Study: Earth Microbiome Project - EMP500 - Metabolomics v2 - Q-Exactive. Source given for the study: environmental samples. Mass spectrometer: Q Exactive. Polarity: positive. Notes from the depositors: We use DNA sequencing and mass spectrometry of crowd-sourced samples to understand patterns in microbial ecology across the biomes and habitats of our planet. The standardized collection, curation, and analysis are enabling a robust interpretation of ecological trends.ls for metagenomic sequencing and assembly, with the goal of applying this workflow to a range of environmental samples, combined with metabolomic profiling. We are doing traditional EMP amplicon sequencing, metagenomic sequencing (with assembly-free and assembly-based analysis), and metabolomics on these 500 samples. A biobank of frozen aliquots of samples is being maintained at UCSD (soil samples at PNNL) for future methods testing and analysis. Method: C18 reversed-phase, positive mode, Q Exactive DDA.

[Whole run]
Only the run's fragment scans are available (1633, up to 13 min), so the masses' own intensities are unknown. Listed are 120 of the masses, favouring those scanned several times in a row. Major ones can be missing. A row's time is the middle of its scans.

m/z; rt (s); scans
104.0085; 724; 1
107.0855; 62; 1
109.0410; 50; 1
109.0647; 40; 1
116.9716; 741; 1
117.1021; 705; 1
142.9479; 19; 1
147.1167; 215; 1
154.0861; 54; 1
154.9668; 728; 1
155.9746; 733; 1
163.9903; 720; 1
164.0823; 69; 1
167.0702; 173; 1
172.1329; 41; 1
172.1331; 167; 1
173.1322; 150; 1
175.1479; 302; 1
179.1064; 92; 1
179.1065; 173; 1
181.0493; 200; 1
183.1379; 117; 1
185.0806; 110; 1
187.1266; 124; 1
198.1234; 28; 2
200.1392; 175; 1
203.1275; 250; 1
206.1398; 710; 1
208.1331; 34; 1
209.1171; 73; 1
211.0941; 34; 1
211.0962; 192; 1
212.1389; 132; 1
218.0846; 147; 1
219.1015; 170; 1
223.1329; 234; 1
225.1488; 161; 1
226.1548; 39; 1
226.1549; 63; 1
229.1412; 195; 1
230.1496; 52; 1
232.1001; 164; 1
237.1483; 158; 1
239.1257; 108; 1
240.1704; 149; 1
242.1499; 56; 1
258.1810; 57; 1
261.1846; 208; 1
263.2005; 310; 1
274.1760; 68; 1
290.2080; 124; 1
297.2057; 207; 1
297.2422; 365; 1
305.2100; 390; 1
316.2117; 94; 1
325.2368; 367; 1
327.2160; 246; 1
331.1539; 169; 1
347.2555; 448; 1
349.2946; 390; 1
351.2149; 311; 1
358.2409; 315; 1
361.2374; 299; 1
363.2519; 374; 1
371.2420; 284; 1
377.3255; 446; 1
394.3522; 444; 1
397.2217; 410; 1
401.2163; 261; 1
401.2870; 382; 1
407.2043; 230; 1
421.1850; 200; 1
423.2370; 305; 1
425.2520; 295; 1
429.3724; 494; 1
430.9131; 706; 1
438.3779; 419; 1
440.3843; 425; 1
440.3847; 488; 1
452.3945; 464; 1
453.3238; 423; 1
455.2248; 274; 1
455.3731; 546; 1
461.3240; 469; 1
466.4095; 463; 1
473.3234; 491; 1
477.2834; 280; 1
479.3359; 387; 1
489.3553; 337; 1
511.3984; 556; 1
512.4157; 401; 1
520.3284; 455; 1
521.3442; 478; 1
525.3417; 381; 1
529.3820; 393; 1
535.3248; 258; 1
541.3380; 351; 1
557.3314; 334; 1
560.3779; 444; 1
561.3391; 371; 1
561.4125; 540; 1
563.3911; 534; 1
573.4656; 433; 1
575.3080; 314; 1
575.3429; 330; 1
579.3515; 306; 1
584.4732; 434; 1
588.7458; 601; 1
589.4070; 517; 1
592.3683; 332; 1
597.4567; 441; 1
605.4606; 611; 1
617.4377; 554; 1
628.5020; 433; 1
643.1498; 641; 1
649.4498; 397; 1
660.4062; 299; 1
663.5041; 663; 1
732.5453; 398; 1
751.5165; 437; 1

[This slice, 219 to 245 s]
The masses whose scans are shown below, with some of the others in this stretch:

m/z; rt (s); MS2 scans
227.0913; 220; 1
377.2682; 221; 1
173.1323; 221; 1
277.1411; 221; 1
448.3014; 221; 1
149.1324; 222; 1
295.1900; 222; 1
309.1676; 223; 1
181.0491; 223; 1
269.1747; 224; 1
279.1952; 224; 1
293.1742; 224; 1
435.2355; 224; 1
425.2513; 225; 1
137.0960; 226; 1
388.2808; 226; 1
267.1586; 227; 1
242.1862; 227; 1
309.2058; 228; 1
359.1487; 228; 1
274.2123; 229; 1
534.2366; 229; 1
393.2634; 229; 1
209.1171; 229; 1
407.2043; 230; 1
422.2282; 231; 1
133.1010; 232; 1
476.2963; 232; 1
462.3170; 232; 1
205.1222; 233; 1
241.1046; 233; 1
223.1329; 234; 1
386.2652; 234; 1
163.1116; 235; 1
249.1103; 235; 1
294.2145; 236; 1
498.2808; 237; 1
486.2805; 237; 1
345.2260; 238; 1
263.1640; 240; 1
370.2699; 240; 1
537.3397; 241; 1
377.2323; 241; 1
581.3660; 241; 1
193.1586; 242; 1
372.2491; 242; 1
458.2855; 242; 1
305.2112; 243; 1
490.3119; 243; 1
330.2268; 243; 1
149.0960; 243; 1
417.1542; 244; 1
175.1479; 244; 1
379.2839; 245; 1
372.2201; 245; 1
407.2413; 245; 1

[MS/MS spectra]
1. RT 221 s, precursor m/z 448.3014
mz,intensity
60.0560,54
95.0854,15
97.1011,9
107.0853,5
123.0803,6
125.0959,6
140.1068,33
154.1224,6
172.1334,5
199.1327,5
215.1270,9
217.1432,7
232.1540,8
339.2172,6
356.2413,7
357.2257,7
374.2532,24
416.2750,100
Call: Formula candidates: C21H42N3O7+, score 0.20. Precursor loses CH4O to 416.2750. Low-mass fragments fit 154.1224 C9H16NO+, 140.1068 C8H14NO+, 123.0803 C8H11O+, 107.0853 C8H11+, 97.1011 C7H13+, 95.0854 C7H11+.

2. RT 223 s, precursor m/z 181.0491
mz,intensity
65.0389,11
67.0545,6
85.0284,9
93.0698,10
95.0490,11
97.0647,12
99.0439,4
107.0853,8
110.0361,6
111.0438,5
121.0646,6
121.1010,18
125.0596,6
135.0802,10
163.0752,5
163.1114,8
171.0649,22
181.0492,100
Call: The ion is C9H9O4+. Possibly formed in the source.
Peak formulas, by exact mass: 181.0492: C9H9O4+ precursor; 125.0596: C7H9O2+ (C2O2 lost); 111.0438: C6H7O2+ (C3H2O2 lost); 110.0361: C6H6O2+•; 99.0439: C5H7O2+ (C4H2O2 lost); 97.0647: C6H9O+ (C3O3 lost); 95.0490: C6H7O+ (C3H2O3 lost); 93.0698: C7H9+ (C2O4 lost); 85.0284: C4H5O2+ (C5H4O2 lost); 67.0545: C5H7+ (C4H2O4 lost); 65.0389: C5H5+ (C4H4O4 lost)

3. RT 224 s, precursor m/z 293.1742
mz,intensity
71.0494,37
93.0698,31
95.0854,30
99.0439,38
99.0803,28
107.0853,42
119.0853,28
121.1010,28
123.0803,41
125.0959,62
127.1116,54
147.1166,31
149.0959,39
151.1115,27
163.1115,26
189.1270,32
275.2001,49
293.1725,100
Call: Precursor loses C6H10O4 to 147.1166. Low-mass fragments fit 163.1115 C11H15O+, 151.1115 C10H15O+, 149.0959 C10H13O+, 147.1166 C11H15+, 127.1116 C8H15O+, 123.0803 C8H11O+, 121.1010 C9H13+, 119.0853 C9H11+, 107.0853 C8H11+, 99.0803 C6H11O+, 99.0439 C5H7O2+, 95.0854 C7H11+, 93.0698 C7H9+, 71.0494 C4H7O+.

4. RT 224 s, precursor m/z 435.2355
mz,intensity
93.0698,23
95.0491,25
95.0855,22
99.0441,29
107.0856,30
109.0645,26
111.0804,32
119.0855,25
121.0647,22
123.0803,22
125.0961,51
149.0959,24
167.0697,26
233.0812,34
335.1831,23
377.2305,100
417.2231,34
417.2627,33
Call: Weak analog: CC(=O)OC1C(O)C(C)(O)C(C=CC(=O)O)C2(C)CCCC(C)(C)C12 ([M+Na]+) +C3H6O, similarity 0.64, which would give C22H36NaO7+. Formula candidates: C22H36NaO7+, score 0.38. Low-mass fragments fit 149.0959 C10H13O+, 123.0803 C8H11O+, 121.0647 C8H9O+, 119.0855 C9H11+, 111.0804 C7H11O+, 109.0645 C7H9O+, 107.0856 C8H11+, 99.0441 C5H7O2+, 95.0855 C7H11+, 95.0491 C6H7O+, 93.0698 C7H9+.

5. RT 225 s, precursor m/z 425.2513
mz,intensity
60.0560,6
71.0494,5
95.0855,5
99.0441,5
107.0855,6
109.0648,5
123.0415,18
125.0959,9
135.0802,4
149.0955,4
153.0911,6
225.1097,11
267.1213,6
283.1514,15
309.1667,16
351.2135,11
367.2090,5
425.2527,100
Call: Formula candidates: C21H38NaO7+, score 0.13. Low-mass fragments fit 153.0911 C9H13O2+, 149.0955 C10H13O+, 135.0802 C9H11O+, 109.0648 C7H9O+, 107.0855 C8H11+, 99.0441 C5H7O2+, 95.0855 C7H11+, 71.0494 C4H7O+.

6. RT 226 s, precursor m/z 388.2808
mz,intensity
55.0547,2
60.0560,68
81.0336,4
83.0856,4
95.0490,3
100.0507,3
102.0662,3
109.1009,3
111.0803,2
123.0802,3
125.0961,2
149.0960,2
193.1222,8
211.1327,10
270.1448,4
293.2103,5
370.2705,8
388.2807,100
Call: Formula candidates: C19H38N3O5+, score 0.84. If right, neutral C19H37N3O5, [M+H]+. Under C19H38N3O5+: fragments: 370.2705 C19H36N3O4+, 293.2103 C18H29O3+, 211.1327 C12H19O3+, 193.1222 C12H17O2+, 123.0802 C8H11O+, 109.1009 C8H13+, 102.0662 C3H8N3O+, 100.0507 C3H6N3O+, 95.0490 C6H7O+, 83.0856 C6H11+, 81.0336 C5H5O+. Precursor loses H2O to 370.2705.

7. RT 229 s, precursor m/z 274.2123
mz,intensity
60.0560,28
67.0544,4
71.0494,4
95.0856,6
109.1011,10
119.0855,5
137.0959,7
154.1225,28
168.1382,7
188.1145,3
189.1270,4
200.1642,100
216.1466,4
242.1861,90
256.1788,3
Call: Ion C13H28N3O3+, likely [M+H]+ of C13H27N3O3; structure open. A better scan would help confirm this.
Peak formulas, by exact mass: 242.1861: C12H24N3O2+ (CH4O lost); 200.1642: C11H22NO2+ (C2H6N2O lost); 168.1382: C10H18NO+ (C3H10N2O2 lost); 154.1225: C9H16NO+ (C4H12N2O2 lost); 137.0959: C9H13O+; 119.0855: C9H11+; 109.1011: C8H13+ (C5H15N3O3 lost); 95.0856: C7H11+ (C6H17N3O3 lost)

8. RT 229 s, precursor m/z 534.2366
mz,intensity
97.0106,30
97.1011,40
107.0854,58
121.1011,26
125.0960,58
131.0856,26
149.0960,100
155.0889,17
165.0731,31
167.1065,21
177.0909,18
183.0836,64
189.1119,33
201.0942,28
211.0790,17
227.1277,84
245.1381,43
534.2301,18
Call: Formula candidates: C24H40NO10S+, score 0.56. Under C24H40NO10S+: assigned ions: 245.1381 C12H21O5+, 227.1277 C12H19O4+, 211.0790 C11H15O2S+, 201.0942 C10H17O2S+, 189.1119 C9H17O4+, 183.0836 C10H15OS+, 177.0909 C11H13O2+, 167.1065 C10H15O2+, 165.0731 C10H13S+, 155.0889 C9H15S+, 149.0960 C10H13O+, 131.0856 C10H11+, 121.1011 C9H13+, 107.0854 C8H11+, 97.1011 C7H13+, 97.0106 C5H5S+.

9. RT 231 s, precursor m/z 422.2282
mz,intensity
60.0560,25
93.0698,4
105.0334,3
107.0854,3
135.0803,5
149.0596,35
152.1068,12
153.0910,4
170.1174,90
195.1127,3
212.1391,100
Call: Formula candidates: C21H32N3O6+, score 0.80. If right, neutral C21H31N3O6, [M+H]+. Under C21H32N3O6+: fragment formulas: 212.1391 C10H18N3O2+, 170.1174 C9H16NO2+, 152.1068 C9H14NO+, 149.0596 C9H9O2+, 135.0803 C9H11O+.

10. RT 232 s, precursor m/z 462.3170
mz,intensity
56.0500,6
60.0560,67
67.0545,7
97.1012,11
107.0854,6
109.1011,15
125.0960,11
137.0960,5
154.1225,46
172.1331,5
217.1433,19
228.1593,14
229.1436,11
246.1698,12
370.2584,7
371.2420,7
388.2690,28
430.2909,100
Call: Formula candidates: C22H44N3O7+, score 0.49. Precursor loses CH4O to 430.2909. Low-mass fragments fit 172.1331 C9H18NO2+, 154.1225 C9H16NO+, 109.1011 C8H13+, 107.0854 C8H11+, 97.1012 C7H13+, 67.0545 C5H7+.

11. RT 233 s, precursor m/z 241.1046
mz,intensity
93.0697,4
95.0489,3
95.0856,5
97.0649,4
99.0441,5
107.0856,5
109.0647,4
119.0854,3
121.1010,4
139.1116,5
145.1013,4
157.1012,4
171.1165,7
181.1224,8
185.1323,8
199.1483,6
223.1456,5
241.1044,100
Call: Ion formula probably C10H18NaO5+. Another ion of the same compound would help confirm this.
Peak formulas, by exact mass: 241.1044: C10H18NaO5+ precursor; 139.1116: C9H15O+ (CH3NaO4 lost); 121.1010: C9H13+; 119.0854: C9H11+; 109.0647: C7H9O+; 107.0856: C8H11+; 99.0441: C5H7O2+ (C5H11NaO3 lost); 97.0649: C6H9O+ (C4H9NaO4 lost); 95.0856: C7H11+ (C3H7NaO5 lost); 95.0489: C6H7O+; 93.0697: C7H9+

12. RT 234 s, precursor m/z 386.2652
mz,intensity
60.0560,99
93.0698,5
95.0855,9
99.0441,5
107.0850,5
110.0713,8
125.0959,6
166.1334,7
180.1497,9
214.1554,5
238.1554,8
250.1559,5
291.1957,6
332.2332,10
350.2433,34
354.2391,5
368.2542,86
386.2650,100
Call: Ion formula probably C19H36N3O5+.
Peak formulas, by exact mass: 386.2650: C19H36N3O5+ precursor; 368.2542: C19H34N3O4+ (H2O lost); 354.2391: C18H32N3O4+ (CH4O lost); 350.2433: C19H32N3O3+ (2 H2O lost); 332.2332: C19H30N3O2+ (3 H2O lost); 291.1957: C18H27O3+; 238.1554: C12H20N3O2+ (C7H16O3 lost); 214.1554: C10H20N3O2+ (C9H16O3 lost); 180.1497: C10H18N3+; 166.1334: C9H16N3+; 110.0713: C5H8N3+; 107.0850: C8H11+; 99.0441: C5H7O2+; 95.0855: C7H11+; 93.0698: C7H9+

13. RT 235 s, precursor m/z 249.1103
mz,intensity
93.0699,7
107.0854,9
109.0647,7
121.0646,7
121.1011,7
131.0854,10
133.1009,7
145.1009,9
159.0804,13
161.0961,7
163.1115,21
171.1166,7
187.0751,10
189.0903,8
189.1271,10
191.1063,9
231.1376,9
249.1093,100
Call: Ion C12H18NaO4+, likely [M+Na]+ of C12H18O4; structure open. A better scan would help confirm this.
Peak formulas, by exact mass: 249.1093: C12H18NaO4+ precursor; 191.1063: C12H15O2+; 189.0903: C12H13O2+; 163.1115: C11H15O+ (CH3NaO3 lost); 161.0961: C11H13O+; 159.0804: C11H11O+; 145.1009: C11H13+; 133.1009: C10H13+ (C2H5NaO4 lost); 131.0854: C10H11+; 121.1011: C9H13+ (C3H5NaO4 lost); 121.0646: C8H9O+ (C4H9NaO3 lost); 109.0647: C7H9O+ (C5H9NaO3 lost); 107.0854: C8H11+ (C4H7NaO4 lost); 93.0699: C7H9+ (C5H9NaO4 lost)

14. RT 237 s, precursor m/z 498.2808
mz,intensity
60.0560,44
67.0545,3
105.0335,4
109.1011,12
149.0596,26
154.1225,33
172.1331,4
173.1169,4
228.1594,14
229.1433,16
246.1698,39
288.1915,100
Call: Ion formula probably C24H40N3O8+.
Peak formulas, by exact mass: 288.1915: C13H26N3O4+; 246.1698: C12H24NO4+; 229.1433: C12H21O4+; 228.1594: C12H22NO3+; 173.1169: C9H17O3+; 154.1225: C9H16NO+; 149.0596: C9H9O2+; 109.1011: C8H13+; 105.0335: C7H5O+

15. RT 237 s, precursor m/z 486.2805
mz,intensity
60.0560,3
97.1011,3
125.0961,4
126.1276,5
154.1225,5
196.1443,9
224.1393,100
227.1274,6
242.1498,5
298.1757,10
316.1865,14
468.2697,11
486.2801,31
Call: Ion formula probably C23H40N3O8+.
Peak formulas, by exact mass: 486.2801: C23H40N3O8+ precursor; 468.2697: C23H38N3O7+ (H2O lost); 316.1865: C14H26N3O5+ (C9H14O3 lost); 298.1757: C14H24N3O4+ (C9H16O4 lost); 242.1498: C11H20N3O3+; 227.1274: C12H19O4+; 224.1393: C11H18N3O2+; 196.1443: C10H18N3O+; 154.1225: C9H16NO+; 126.1276: C8H16N+

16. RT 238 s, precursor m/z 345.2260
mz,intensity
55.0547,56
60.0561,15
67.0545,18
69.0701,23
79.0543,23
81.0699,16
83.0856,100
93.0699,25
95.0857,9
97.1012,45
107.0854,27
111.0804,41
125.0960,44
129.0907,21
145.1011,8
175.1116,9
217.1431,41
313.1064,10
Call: Ion formula probably C18H33O6+.
Peak formulas, by exact mass: 217.1431: C11H21O4+ (C7H12O2 lost); 175.1116: C12H15O+; 145.1011: C11H13+; 129.0907: C7H13O2+; 111.0804: C7H11O+; 107.0854: C8H11+; 97.1012: C7H13+; 95.0857: C7H11+; 93.0699: C7H9+; 83.0856: C6H11+; 81.0699: C6H9+; 79.0543: C6H7+; 69.0701: C5H9+; 67.0545: C5H7+; 55.0547: C4H7+

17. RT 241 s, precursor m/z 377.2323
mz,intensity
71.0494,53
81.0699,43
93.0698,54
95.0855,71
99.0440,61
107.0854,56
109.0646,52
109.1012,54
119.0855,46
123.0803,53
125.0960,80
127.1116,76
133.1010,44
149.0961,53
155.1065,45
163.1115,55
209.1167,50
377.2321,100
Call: Ion formula probably C22H33O5+.
Peak formulas, by exact mass: 377.2321: C22H33O5+ precursor; 209.1167: C12H17O3+ (C10H16O2 lost); 163.1115: C11H15O+; 155.1065: C9H15O2+; 149.0961: C10H13O+; 133.1010: C10H13+; 127.1116: C8H15O+; 123.0803: C8H11O+; 119.0855: C9H11+; 109.1012: C8H13+; 109.0646: C7H9O+; 107.0854: C8H11+; 99.0440: C5H7O2+; 95.0855: C7H11+; 93.0698: C7H9+; 81.0699: C6H9+; 71.0494: C4H7O+

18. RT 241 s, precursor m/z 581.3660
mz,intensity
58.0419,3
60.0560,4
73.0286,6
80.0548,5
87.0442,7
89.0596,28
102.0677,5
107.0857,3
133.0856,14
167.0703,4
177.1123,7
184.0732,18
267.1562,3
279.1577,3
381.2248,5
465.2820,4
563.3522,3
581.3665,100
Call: Low-mass fragments fit 167.0703 C9H11O3+, 133.0856 C6H13O3+, 107.0857 C8H11+, 89.0596 C4H9O2+, 87.0442 C4H7O2+, 73.0286 C3H5O2+.

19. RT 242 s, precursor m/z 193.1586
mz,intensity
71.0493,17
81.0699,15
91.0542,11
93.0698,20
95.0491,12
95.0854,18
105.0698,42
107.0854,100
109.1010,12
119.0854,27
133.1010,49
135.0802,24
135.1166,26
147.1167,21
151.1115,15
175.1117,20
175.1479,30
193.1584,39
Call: The ion is C13H21O+. Possibly formed in the source.
Peak formulas, by exact mass: 193.1584: C13H21O+ precursor; 175.1479: C13H19+ (H2O lost); 151.1115: C10H15O+ (C3H6 lost); 147.1167: C11H15+ (C2H6O lost); 135.1166: C10H15+ (C3H6O lost); 135.0802: C9H11O+ (C4H10 lost); 133.1010: C10H13+ (C3H8O lost); 119.0854: C9H11+ (C4H10O lost); 109.1010: C8H13+ (C5H8O lost); 107.0854: C8H11+ (C5H10O lost); 105.0698: C8H9+ (C5H12O lost); 95.0854: C7H11+ (C6H10O lost); 95.0491: C6H7O+ (C7H14 lost); 93.0698: C7H9+ (C6H12O lost); 91.0542: C7H7+ (C6H14O lost); 81.0699: C6H9+ (C7H12O lost); 71.0493: C4H7O+ (C9H14 lost)

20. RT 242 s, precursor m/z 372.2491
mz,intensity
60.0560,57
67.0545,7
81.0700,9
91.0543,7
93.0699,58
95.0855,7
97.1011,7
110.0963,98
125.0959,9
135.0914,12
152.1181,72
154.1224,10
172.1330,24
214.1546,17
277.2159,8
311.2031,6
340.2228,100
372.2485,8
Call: Formula only (level 4): C18H33N3O5, [M+H]+.
Peak formulas, by exact mass: 372.2485: C18H34N3O5+ precursor; 340.2228: C17H30N3O4+ (CH4O lost); 214.1546: C10H20N3O2+ (C8H14O3 lost); 172.1330: C9H18NO2+; 152.1181: C8H14N3+; 135.0914: C8H11N2+; 110.0963: C7H12N+; 97.1011: C7H13+; 95.0855: C7H11+; 93.0699: C7H9+; 91.0543: C7H7+; 81.0700: C6H9+; 67.0545: C5H7+

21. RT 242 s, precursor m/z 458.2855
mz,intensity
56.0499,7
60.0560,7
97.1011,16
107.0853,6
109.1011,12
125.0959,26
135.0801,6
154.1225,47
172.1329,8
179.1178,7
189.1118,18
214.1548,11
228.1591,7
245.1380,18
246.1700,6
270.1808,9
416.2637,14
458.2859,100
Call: Ion C22H40N3O7+, likely [M+H]+ of C22H39N3O7; structure open.
Peak formulas, by exact mass: 458.2859: C22H40N3O7+ precursor; 416.2637: C21H38NO7+ (CH2N2 lost); 270.1808: C13H24N3O3+ (C9H16O4 lost); 246.1700: C12H24NO4+; 245.1380: C12H21O5+; 228.1591: C12H22NO3+; 214.1548: C10H20N3O2+; 189.1118: C9H17O4+; 179.1178: C10H15N2O+; 172.1329: C9H18NO2+; 154.1225: C9H16NO+; 135.0801: C9H11O+; 109.1011: C8H13+; 107.0853: C8H11+; 97.1011: C7H13+; 56.0499: C3H6N+

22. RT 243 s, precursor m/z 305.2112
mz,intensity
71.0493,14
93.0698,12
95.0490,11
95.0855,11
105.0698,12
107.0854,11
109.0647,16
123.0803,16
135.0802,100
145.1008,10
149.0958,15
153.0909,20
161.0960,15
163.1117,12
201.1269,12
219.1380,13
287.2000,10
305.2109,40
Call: The ion is C19H29O3+.
Peak formulas, by exact mass: 305.2109: C19H29O3+ precursor; 287.2000: C19H27O2+ (H2O lost); 219.1380: C14H19O2+ (C5H10O lost); 201.1269: C14H17O+ (C5H12O2 lost); 163.1117: C11H15O+ (C8H14O2 lost); 161.0960: C11H13O+ (C8H16O2 lost); 153.0909: C9H13O2+ (C10H16O lost); 149.0958: C10H13O+ (C9H16O2 lost); 145.1008: C11H13+ (C8H16O3 lost); 135.0802: C9H11O+ (C10H18O2 lost); 123.0803: C8H11O+ (C11H18O2 lost); 109.0647: C7H9O+ (C12H20O2 lost); 107.0854: C8H11+ (C11H18O3 lost); 105.0698: C8H9+; 95.0855: C7H11+; 95.0490: C6H7O+; 93.0698: C7H9+; 71.0493: C4H7O+

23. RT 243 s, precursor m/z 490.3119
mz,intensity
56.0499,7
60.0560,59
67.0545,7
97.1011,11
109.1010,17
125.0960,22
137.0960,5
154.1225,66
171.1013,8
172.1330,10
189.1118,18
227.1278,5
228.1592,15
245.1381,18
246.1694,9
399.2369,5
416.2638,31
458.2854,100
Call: Ion C23H44N3O8+, likely [M+H]+ of C23H43N3O8; structure open.
Peak formulas, by exact mass: 458.2854: C22H40N3O7+ (CH4O lost); 416.2638: C21H38NO7+ (C2H6N2O lost); 399.2369: C21H35O7+ (C2H9N3O lost); 246.1694: C12H24NO4+; 245.1381: C12H21O5+; 228.1592: C12H22NO3+; 227.1278: C12H19O4+; 189.1118: C9H17O4+; 172.1330: C9H18NO2+; 171.1013: C9H15O3+; 154.1225: C9H16NO+; 137.0960: C9H13O+; 109.1010: C8H13+; 97.1011: C7H13+; 67.0545: C5H7+; 56.0499: C3H6N+

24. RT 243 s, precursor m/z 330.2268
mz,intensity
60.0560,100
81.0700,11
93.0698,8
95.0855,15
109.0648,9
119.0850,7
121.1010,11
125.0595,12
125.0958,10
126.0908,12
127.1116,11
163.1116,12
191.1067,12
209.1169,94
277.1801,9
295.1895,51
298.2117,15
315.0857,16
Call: Ion C17H32NO5+, likely [M+NH4]+ of C17H28O5; structure open.
Peak formulas, by exact mass: 295.1895: C17H27O4+ (H2O + NH3 lost); 277.1801: C17H25O3+ (2 H2O + NH3 lost); 163.1116: C11H15O+; 127.1116: C8H15O+; 125.0595: C7H9O2+; 121.1010: C9H13+; 119.0850: C9H11+; 109.0648: C7H9O+; 95.0855: C7H11+; 93.0698: C7H9+; 81.0700: C6H9+

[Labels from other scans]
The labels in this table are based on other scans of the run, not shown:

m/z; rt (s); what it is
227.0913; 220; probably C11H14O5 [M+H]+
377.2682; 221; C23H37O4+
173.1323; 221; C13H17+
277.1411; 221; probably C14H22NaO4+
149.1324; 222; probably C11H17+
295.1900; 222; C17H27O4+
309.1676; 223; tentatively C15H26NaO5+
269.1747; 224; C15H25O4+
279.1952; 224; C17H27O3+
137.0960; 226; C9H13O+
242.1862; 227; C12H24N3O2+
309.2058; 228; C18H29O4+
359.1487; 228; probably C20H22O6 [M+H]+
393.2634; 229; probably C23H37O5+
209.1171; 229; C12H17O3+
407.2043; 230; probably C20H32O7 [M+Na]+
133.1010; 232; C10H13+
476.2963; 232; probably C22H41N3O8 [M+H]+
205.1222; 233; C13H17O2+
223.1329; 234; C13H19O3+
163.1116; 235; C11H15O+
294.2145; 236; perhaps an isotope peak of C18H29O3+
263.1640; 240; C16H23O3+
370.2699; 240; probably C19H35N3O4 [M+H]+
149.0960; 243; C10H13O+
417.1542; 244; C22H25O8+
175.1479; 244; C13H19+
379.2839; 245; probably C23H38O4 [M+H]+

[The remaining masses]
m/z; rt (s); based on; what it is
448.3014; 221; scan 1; unlabelled
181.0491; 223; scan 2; C9H9O4+
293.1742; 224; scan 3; unlabelled
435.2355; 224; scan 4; unlabelled
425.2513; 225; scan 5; unlabelled
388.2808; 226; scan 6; unlabelled
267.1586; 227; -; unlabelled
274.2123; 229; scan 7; probably C13H27N3O3 [M+H]+
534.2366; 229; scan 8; unlabelled
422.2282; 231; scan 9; unlabelled
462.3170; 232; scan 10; unlabelled
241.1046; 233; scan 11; tentatively C10H18NaO5+
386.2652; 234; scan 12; tentatively C19H36N3O5+
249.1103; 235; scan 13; probably C12H18O4 [M+Na]+
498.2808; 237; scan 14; tentatively C24H40N3O8+
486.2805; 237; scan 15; tentatively C23H40N3O8+
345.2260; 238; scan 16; tentatively C18H33O6+
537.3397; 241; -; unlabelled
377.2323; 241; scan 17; tentatively C22H33O5+
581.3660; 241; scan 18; unlabelled
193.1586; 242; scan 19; C13H21O+
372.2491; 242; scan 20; probably C18H33N3O5 [M+H]+
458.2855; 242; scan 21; probably C22H39N3O7 [M+H]+
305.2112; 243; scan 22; C19H29O3+
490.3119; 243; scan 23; probably C23H43N3O8 [M+H]+
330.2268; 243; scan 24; probably C17H28O5 [M+NH4]+
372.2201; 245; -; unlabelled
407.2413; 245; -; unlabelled